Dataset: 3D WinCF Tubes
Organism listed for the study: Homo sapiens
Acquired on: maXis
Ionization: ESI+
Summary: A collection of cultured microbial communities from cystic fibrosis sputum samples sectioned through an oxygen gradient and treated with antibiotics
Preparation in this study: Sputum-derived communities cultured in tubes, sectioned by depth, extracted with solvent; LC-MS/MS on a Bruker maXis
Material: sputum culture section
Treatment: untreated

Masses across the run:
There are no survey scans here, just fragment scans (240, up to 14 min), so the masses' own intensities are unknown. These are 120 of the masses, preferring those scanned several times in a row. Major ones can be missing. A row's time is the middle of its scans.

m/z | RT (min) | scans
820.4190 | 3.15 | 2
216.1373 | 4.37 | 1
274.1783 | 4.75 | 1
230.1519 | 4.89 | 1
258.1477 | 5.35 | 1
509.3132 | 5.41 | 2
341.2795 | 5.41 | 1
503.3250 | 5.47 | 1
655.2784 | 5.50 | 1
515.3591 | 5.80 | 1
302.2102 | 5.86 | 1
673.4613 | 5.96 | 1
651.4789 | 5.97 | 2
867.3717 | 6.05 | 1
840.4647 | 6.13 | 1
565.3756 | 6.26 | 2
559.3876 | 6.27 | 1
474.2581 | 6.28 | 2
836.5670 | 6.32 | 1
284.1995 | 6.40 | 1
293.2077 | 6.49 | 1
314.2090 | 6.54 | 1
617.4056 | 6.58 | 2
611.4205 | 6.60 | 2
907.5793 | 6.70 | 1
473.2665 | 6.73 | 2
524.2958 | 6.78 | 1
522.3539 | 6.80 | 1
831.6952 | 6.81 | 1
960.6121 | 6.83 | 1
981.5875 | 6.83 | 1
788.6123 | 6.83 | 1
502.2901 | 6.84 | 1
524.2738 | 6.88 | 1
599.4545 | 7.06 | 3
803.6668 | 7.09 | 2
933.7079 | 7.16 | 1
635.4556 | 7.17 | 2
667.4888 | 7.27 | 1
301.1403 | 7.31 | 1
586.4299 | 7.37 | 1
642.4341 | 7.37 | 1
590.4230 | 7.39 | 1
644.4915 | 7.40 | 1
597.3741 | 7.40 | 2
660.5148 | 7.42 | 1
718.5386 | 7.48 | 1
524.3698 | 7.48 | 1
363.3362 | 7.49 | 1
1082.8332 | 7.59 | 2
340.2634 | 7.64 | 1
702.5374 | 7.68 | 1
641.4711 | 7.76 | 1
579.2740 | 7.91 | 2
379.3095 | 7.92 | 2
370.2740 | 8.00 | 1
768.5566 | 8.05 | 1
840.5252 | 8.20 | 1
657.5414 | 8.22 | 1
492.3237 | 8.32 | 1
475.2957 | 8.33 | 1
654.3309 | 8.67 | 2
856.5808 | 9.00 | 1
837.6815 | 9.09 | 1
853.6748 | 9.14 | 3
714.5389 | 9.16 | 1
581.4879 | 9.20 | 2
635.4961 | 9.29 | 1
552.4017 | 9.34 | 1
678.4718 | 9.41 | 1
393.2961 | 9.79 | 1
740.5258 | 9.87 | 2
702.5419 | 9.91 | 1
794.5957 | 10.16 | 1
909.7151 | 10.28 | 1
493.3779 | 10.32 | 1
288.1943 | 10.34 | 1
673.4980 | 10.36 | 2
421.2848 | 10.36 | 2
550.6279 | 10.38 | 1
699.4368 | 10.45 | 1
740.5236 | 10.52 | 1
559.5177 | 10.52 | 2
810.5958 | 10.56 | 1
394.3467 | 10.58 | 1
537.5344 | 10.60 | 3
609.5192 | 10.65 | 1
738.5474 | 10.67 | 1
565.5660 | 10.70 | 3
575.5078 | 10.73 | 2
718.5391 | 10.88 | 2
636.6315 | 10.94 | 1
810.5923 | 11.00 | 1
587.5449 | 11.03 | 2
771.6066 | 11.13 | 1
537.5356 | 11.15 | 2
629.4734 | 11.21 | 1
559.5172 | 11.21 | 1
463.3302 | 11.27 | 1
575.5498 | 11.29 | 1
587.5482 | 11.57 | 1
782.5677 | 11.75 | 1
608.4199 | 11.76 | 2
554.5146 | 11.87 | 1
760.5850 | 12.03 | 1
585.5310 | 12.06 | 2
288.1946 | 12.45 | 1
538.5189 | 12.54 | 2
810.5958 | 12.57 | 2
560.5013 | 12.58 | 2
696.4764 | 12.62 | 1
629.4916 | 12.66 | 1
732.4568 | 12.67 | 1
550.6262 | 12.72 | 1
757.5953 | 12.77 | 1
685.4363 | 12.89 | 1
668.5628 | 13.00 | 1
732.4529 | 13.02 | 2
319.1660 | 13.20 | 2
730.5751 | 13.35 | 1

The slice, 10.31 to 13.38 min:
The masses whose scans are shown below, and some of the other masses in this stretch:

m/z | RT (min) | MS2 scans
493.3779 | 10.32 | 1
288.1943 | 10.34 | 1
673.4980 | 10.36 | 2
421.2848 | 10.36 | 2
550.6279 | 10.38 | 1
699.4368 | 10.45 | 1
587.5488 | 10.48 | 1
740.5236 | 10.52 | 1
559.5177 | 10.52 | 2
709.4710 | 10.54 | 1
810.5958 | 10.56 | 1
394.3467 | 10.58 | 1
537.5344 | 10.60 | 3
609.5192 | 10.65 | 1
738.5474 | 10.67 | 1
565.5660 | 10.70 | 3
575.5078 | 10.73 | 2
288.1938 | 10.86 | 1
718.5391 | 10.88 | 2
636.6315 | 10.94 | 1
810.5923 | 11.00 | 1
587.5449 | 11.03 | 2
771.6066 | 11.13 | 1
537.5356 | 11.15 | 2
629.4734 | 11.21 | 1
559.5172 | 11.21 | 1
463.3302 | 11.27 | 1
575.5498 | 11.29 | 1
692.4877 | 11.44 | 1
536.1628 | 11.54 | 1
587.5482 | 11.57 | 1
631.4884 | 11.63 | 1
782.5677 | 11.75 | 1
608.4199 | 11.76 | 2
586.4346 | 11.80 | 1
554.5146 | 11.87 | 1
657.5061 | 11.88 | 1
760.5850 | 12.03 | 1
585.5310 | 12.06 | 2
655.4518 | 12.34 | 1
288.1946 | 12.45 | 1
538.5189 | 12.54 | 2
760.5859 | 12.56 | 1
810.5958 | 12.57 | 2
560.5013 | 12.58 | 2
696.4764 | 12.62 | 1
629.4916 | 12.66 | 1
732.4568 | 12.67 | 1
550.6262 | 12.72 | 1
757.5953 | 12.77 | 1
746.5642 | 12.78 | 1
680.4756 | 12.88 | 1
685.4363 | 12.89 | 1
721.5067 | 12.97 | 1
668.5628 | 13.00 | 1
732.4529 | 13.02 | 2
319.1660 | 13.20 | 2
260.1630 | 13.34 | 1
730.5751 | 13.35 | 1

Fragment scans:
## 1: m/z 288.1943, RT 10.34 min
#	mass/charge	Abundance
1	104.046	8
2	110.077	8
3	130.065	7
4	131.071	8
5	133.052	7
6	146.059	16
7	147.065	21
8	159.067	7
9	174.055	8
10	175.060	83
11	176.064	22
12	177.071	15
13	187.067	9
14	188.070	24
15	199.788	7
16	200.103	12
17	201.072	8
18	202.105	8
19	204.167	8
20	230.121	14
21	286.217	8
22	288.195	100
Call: Ion formula probably C18H26NO2+. Much of the strong signal is not assigned to this ion.

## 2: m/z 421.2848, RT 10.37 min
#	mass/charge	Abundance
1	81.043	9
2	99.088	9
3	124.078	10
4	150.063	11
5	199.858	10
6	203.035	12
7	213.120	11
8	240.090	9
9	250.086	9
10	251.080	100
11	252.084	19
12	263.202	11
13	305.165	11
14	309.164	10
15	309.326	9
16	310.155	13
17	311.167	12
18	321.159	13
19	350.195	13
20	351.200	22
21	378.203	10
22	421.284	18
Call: Ion formula probably C27H37N2O2+. Estimated probability 0.62.
Fragment ions:
- m/z 81.043 C4H5N2+
- m/z 250.086 C16H12NO2+ (loss of C11H25N)
- m/z 251.080 C15H11N2O2+ (loss of C12H26)
- m/z 263.202 C17H27O2+ (loss of C10H10N2)
- m/z 305.165 C20H21N2O+ (loss of C7H16O)
- m/z 321.159 C20H21N2O2+ (loss of C7H16)
- m/z 421.284 C27H37N2O2+ precursor
Chance of each structure for C27H36N2O2 [M+H]+:
- CCCCC(CC)CNc1ccc(NCCC(C)C)c2c1C(=O)c1ccccc1C2=O (0.14)
- 1-(2-ethylhexylamino)-4-(pentylamino)anthracene-9,10-dione, CCCCCNc1ccc(NCC(CC)CCCC)c2c1C(=O)c1ccccc1C2=O (0.07)
- other (0.79)

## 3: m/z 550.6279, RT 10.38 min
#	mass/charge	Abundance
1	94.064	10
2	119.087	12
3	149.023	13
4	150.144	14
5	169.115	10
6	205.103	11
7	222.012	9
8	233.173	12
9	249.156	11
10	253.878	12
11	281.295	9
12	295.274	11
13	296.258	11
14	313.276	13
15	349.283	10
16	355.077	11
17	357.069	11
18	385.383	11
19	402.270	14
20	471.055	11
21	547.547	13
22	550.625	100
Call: Ion formula probably C38H80N+. This scan alone may not settle the call. Much of the strong signal is not assigned to this ion.

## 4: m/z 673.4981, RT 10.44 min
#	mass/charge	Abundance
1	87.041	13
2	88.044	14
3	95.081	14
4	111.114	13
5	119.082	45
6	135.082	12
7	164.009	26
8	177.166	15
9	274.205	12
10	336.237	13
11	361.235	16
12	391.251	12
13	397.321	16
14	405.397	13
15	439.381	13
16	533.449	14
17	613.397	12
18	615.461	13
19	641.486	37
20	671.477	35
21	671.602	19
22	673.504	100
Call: Ion formula probably C39H70NaO7+. Another ion of the same compound would help confirm this.

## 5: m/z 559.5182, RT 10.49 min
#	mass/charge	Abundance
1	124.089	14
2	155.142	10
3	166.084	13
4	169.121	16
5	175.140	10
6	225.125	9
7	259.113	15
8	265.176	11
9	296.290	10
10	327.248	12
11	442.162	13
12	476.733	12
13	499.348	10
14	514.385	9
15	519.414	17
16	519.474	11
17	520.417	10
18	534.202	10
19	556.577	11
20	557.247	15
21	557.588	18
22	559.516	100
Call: Ion formula C34H68N2NaO2+; adduct and structure open. Another ion of the same compound would help confirm this.

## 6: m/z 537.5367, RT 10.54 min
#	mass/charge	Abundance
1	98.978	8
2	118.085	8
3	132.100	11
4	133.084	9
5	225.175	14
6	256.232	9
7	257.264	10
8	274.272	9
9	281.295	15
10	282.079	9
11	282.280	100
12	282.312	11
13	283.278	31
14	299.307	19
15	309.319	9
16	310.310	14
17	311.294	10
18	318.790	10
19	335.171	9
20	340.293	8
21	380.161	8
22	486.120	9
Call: C34H69N2O2+; most likely C34H68N2O2 as [M+H]+. No structure assigned. This scan alone may not settle the call. Estimated probability 0.70.
Fragment ions:
- m/z 118.085 C5H12NO2+
- m/z 274.272 C16H36NO2+
- m/z 281.295 C18H37N2+
- m/z 282.280 C18H36NO+
- m/z 299.307 C18H39N2O+
- m/z 310.310 C20H40NO+
- m/z 311.294 C20H39O2+
Chance of each structure for C34H68N2O2 [M+H]+:
- N-[2-(hexadecanoylamino)ethyl]hexadecanamide, CCCCCCCCCCCCCCCC(=O)NCCNC(=O)CCCCCCCCCCCCCCC (0.24)
- 2-hexyl-N-[2-(2-hexyldecanoylamino)ethyl]decanamide, CCCCCCCCC(CCCCCC)C(=O)NCCNC(=O)C(CCCCCC)CCCCCCCC (0.03)
- other (0.73)

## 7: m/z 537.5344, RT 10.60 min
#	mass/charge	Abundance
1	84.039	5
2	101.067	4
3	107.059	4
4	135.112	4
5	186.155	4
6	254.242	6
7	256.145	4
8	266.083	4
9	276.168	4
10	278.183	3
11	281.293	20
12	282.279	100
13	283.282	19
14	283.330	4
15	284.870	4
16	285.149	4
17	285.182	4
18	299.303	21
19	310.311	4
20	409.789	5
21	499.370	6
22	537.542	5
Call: Tentatively N-[2-(hexadecanoylamino)ethyl]hexadecanamide, CCCCCCCCCCCCCCCC(=O)NCCNC(=O)CCCCCCCCCCCCCCC or a related isomer (C34H68N2O2, [M+H]+). Estimated probability 0.65. Likely class: Fatty Acyls.
Fragment ions:
- m/z 107.059 C6H7N2+
- m/z 135.112 C5H15N2O2+
- m/z 281.293 C18H37N2+
- m/z 282.279 C18H36NO+
- m/z 299.303 C18H39N2O+
- m/z 310.311 C20H40NO+

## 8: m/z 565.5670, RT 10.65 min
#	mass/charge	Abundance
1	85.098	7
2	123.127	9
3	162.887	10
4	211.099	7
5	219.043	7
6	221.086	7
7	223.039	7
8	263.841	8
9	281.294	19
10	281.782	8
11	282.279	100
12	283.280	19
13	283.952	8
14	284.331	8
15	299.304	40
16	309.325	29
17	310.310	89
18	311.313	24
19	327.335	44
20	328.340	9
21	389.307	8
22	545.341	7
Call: Tentatively N-[2-(hexadecanoylamino)ethyl]octadecanamide, CCCCCCCCCCCCCCCCCC(=O)NCCNC(=O)CCCCCCCCCCCCCCC or a related isomer (C36H72N2O2, [M+H]+). Estimated probability 0.70.
Fragment ions:
- m/z 281.294 C18H37N2+
- m/z 282.279 C18H36NO+
- m/z 284.331 C19H42N+
- m/z 299.304 C18H39N2O+
- m/z 309.325 C20H41N2+
- m/z 310.310 C20H40NO+
- m/z 327.335 C20H43N2O+

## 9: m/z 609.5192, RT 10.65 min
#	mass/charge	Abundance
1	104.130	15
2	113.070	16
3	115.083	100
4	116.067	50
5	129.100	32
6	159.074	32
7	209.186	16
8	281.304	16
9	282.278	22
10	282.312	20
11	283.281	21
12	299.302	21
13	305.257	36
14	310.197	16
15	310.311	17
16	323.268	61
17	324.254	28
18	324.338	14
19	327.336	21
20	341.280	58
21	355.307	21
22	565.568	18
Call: Ion formula probably C36H69N2O5+. Estimated probability 0.58.
Fragment ions:
- m/z 113.070 C5H9N2O+
- m/z 282.278 C18H36NO+
- m/z 282.312 C19H40N+
- m/z 305.257 C19H33N2O+
- m/z 310.311 C20H40NO+
- m/z 323.268 C19H35N2O2+
- m/z 324.254 C19H34NO3+
- m/z 327.336 C20H43N2O+
- m/z 341.280 C19H37N2O3+
Chance of each structure for C36H68N2O5 [M+H]+:
- CCCCCCCC=CCCCCCCCC(=O)OC(CCCCCC)CCCCCCC(=O)NC(CCCN)C(=O)O (0.20)
- CCCCC=CCCCCCCCC(=O)OC(CCCCCCCC)CCCCCCCC(=O)NC(CCCN)C(=O)O (0.09)
- CCCCCCCCC=CCCCCCCCCCC(=O)OC(CCCC)CCCCCC(=O)NC(CCCN)C(=O)O (0.04)
- CCCCCCCCCC=CCCCCCCCCCC(=O)OC(CCC)CCCCCC(=O)NC(CCCN)C(=O)O (0.03)
- other (0.64)

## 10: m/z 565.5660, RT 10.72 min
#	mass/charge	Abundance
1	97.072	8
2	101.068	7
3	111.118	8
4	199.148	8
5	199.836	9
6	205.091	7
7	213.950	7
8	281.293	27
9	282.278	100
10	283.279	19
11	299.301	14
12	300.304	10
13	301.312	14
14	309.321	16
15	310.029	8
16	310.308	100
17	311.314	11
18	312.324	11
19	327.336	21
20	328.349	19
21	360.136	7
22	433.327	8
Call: Tentatively N-[2-(hexadecanoylamino)ethyl]octadecanamide, CCCCCCCCCCCCCCCCCC(=O)NCCNC(=O)CCCCCCCCCCCCCCC or a related isomer (C36H72N2O2, [M+H]+). Estimated probability 0.67.
Fragment ions:
- m/z 111.118 C8H15+
- m/z 199.148 C15H19+
- m/z 281.293 C18H37N2+
- m/z 282.278 C18H36NO+
- m/z 310.308 C20H40NO+
- m/z 312.324 C20H42NO+
- m/z 327.336 C20H43N2O+

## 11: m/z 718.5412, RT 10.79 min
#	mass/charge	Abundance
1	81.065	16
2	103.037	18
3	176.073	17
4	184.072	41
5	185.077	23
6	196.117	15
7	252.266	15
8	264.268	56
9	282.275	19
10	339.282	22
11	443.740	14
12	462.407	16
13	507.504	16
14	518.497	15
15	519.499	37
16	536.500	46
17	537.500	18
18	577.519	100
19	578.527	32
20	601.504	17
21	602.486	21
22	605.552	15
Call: Ion formula probably C39H77NO8P+. Estimated probability 0.70. Likely class: Glycerophospholipids.
Fragment ions:
- m/z 103.037 C4H7O3+
- m/z 196.117 C7H18NO5+
- m/z 252.266 C17H34N+
- m/z 264.268 C18H34N+
- m/z 462.407 C26H57NO3P+
- m/z 536.500 C34H66NO3+ (loss of C5H11O5P)
- m/z 537.500 C38H65O+
- m/z 577.519 C37H69O4+ (loss of C2H8NO4P)
- m/z 578.527 C33H73NO4P+ (loss of C6H4O4)
- m/z 602.486 C34H69NO5P+ (loss of C5H8O3)

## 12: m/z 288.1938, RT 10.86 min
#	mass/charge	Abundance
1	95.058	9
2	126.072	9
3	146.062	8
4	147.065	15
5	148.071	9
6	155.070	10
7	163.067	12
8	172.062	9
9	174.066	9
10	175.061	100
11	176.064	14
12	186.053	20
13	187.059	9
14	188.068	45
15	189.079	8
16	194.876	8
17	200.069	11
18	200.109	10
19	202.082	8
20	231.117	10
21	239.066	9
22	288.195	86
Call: Ion formula C18H26NO2+; adduct and structure open. This scan alone may not settle the call.

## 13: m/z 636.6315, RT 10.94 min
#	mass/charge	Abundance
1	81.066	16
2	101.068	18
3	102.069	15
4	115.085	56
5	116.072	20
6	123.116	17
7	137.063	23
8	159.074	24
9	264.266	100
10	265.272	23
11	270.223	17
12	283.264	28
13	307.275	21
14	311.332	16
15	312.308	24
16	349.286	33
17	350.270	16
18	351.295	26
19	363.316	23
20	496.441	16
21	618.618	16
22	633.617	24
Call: Ion formula probably C41H82NO3+. This scan alone may not settle the call. Much of the strong signal is not assigned to this ion.

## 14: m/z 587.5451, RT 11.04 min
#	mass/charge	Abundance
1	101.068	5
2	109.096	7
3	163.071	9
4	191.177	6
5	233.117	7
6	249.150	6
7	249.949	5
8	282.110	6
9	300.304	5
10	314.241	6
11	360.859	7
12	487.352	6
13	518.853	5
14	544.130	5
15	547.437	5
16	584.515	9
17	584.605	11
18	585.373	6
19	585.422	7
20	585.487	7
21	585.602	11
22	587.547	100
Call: Ion formula probably C36H72N2NaO2+. Another ion of the same compound would help confirm this.

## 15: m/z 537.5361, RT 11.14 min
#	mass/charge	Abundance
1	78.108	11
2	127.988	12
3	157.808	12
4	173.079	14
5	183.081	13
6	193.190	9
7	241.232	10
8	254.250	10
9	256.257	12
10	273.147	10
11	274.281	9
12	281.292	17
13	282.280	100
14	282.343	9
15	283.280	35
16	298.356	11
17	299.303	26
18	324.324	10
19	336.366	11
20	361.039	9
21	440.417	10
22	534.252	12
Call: Ion formula probably C34H69N2O2+.

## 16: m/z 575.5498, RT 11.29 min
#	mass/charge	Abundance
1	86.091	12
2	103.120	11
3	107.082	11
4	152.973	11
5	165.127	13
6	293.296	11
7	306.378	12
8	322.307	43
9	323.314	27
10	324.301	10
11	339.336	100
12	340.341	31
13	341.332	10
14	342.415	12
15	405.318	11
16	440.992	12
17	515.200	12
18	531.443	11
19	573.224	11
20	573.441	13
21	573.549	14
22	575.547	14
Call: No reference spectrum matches. Tentative formulas, best first: C37H71N2O2+ 0.13.

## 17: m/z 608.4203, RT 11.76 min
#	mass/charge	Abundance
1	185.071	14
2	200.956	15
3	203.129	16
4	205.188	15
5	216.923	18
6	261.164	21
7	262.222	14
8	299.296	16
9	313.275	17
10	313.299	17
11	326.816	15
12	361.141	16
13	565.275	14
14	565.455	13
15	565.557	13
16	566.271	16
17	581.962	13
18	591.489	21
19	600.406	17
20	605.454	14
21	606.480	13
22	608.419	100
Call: Ion formula probably C36H60NNaO3P+. Another ion of the same compound would help confirm this.

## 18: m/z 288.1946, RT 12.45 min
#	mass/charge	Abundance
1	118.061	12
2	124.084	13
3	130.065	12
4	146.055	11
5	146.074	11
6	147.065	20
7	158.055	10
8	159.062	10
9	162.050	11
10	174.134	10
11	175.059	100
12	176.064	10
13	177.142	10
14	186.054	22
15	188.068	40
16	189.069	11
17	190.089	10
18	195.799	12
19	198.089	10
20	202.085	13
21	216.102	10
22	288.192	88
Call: Ion formula probably C18H26NO2+. Much of the strong signal is not assigned to this ion.

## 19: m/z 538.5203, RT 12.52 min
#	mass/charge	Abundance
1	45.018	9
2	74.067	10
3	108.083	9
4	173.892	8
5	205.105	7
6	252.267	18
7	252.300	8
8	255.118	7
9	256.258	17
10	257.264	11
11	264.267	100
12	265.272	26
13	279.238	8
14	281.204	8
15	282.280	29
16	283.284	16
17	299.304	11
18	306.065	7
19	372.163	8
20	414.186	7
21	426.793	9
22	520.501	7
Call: Cer 18:1;O2/16:0, C34H67NO3, [M+H]+; ceramide by its class-specific fragments.
Fragment ions:
- m/z 252.267 C17H34N+
- m/z 264.267 C18H34N+
- m/z 282.280 C18H36NO+

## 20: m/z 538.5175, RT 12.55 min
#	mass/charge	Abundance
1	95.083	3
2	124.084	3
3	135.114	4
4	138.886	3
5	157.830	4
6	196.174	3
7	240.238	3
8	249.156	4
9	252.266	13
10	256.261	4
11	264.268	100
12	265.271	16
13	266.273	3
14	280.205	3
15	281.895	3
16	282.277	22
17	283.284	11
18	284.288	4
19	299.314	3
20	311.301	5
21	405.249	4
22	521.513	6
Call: [M+H]+ of Cer 18:1;O2/16:0, C34H67NO3 (rule-based lipid annotation).
Fragment ions:
- m/z 252.266 C17H34N+
- m/z 256.261 C16H34NO+
- m/z 264.268 C18H34N+
- m/z 282.277 C18H36NO+

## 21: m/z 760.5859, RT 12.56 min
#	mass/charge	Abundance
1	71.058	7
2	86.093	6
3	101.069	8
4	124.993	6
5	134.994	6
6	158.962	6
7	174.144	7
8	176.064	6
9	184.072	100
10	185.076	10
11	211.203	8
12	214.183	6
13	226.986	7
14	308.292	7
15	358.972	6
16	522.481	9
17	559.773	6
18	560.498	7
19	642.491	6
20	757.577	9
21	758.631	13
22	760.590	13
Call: Lipid: PC 34:1 (C42H82NO8P, [M+H]+).
Fragment ions:
- m/z 308.292 C20H38NO+
- m/z 760.590 C42H83NO8P+ precursor

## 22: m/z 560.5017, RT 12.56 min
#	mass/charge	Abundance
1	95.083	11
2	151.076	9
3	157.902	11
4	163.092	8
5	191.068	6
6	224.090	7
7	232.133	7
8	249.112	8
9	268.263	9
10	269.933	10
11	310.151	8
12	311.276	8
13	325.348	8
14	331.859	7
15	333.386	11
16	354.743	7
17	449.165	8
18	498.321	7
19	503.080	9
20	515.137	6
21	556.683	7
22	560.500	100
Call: Appears at about the same time as scan 19, and the two masses fit one molecule, C34H67NO3, as [M+H]+ there and [M+Na]+ here. That would make the ion C34H67NNaO3+.

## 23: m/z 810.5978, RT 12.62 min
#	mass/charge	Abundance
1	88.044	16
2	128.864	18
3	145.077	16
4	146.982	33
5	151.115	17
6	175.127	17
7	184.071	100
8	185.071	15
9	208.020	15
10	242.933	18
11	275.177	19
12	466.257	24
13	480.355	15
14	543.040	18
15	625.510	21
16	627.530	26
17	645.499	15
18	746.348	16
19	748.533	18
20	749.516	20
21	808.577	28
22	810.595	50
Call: Ion formula probably C46H85NO8P+.

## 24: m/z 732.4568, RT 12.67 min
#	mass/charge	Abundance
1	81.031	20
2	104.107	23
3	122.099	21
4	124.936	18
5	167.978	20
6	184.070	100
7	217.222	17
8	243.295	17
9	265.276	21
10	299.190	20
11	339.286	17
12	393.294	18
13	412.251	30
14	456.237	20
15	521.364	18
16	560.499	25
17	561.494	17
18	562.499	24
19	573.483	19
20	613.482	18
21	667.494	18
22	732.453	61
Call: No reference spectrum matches. No formula scored well. Small ions: 104.107 C5H14NO+.

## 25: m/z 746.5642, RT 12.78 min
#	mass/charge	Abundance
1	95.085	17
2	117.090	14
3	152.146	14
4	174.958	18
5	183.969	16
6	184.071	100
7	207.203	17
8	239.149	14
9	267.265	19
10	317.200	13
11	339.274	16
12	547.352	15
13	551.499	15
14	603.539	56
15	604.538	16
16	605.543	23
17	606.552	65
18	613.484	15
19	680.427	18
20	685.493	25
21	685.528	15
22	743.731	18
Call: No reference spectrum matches. No formula scored well. Mass differences fit C2H8NO4P to 605.543. Small ions: 95.085 C7H11+.

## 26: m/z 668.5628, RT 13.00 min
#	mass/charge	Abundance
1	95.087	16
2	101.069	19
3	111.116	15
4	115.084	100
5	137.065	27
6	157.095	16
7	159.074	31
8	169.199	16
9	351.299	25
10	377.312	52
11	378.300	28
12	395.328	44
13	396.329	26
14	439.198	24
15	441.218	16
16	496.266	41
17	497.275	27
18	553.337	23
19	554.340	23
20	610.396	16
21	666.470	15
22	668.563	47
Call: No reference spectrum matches. No formula scored well. Small ions: 111.116 C8H15+, 101.069 C4H9N2O+.

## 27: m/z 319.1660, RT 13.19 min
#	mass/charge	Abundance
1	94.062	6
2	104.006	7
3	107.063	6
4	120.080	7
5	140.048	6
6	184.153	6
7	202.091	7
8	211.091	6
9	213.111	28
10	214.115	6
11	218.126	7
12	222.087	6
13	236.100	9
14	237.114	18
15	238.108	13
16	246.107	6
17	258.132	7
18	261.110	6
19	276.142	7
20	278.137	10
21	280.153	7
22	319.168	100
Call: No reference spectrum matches. No formula scored well. Small ions: 120.080 C8H10N+.

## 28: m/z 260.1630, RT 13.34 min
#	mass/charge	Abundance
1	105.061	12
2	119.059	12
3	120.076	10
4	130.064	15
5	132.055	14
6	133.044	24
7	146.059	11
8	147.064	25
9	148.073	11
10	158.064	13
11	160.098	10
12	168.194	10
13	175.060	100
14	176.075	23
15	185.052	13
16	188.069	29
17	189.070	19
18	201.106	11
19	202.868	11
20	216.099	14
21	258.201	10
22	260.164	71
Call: Ion formula probably C16H22NO2+. Much of the strong signal is not assigned to this ion.

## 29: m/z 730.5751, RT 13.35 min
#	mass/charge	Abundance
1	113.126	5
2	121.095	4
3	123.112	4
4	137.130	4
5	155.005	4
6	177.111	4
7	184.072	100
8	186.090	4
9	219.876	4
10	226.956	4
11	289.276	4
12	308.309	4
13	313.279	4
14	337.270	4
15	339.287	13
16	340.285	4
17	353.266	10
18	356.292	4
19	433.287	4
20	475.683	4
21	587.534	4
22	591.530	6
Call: Ion formula probably C41H81NO7P+. Estimated probability 0.82. Likely class: Glycerophospholipids.
Fragment ions:
- m/z 337.270 C21H37O3+
- m/z 339.287 C21H39O3+
- m/z 340.285 C20H38NO3+
- m/z 353.266 C21H37O4+
- m/z 356.292 C24H38NO+
- m/z 591.530 C38H71O4+ (loss of C3H10NO3P)

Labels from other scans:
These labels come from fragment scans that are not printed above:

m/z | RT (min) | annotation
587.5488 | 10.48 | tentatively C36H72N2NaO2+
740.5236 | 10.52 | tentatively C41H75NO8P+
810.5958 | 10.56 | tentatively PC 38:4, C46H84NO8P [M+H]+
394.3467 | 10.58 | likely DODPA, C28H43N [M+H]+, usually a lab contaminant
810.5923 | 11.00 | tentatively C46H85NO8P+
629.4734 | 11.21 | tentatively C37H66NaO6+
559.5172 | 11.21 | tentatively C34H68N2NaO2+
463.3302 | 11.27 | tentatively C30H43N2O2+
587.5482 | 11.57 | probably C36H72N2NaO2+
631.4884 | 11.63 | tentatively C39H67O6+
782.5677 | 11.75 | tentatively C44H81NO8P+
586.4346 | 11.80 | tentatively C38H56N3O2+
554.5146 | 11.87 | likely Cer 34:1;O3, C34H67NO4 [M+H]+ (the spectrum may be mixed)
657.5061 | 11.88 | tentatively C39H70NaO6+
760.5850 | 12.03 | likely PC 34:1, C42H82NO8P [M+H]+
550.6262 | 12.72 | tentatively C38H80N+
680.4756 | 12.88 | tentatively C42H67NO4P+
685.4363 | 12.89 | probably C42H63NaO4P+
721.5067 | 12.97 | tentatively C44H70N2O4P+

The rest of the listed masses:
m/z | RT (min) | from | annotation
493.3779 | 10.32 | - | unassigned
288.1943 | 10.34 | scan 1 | tentatively C18H26NO2+ (the spectrum may be mixed)
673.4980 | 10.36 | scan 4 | tentatively C39H70NaO7+
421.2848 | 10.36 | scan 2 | tentatively C27H37N2O2+
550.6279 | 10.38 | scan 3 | tentatively C38H80N+ (the spectrum may be mixed)
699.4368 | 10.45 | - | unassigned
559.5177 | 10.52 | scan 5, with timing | probably [M+Na]+ of the molecule that gives 537.5344 (tentatively N-[2-(hexadecanoylamino)ethyl]hexadecanamide or an isomer), usually a lab contaminant
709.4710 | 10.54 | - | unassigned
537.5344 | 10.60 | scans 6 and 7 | tentatively N-[2-(hexadecanoylamino)ethyl]hexadecanamide or an isomer, C34H68N2O2 [M+H]+, usually a lab contaminant
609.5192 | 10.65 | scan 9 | tentatively C36H69N2O5+
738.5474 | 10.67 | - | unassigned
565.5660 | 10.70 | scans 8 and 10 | tentatively N-[2-(hexadecanoylamino)ethyl]octadecanamide or an isomer, C36H72N2O2 [M+H]+, usually a lab contaminant
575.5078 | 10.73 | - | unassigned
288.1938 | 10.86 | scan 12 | probably C18H26NO2+
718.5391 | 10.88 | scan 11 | tentatively C39H77NO8P+
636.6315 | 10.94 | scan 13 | tentatively C41H82NO3+ (the spectrum may be mixed)
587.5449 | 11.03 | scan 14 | tentatively C36H72N2NaO2+
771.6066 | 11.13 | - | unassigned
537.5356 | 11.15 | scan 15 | tentatively C34H69N2O2+
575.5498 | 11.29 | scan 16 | unassigned
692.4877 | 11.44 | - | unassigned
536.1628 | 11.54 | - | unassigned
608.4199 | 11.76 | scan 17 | tentatively C36H60NNaO3P+
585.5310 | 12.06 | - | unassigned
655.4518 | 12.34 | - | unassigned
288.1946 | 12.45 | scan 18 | tentatively C18H26NO2+ (the spectrum may be mixed)
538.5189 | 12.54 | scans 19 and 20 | Cer 18:1;O2/16:0, C34H67NO3 [M+H]+
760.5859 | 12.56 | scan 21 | PC 34:1, C42H82NO8P [M+H]+
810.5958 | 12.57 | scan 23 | tentatively C46H85NO8P+
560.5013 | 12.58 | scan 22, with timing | probably [M+Na]+ of the molecule that gives 538.5189 (Cer 18:1;O2/16:0)
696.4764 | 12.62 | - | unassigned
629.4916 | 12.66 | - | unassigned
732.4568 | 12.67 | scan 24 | unassigned
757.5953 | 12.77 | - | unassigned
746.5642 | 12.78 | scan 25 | unassigned
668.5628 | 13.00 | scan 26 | unassigned
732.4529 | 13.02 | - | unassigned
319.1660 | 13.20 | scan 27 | unassigned
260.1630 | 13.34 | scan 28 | tentatively C16H22NO2+ (the spectrum may be mixed)
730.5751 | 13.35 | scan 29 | tentatively C41H81NO7P+

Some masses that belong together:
- At 10.60 min, 2 masses probably come from one molecule, tentatively N-[2-(hexadecanoylamino)ethyl]hexadecanamide or an isomer (C34H68N2O2), usually a lab contaminant: 537.5344 [M+H]+ and 559.5177 [M+Na]+.
- At 12.54 min, 2 masses probably come from one molecule, Cer 18:1;O2/16:0 (C34H67NO3): 538.5189 [M+H]+ and 560.5013 [M+Na]+.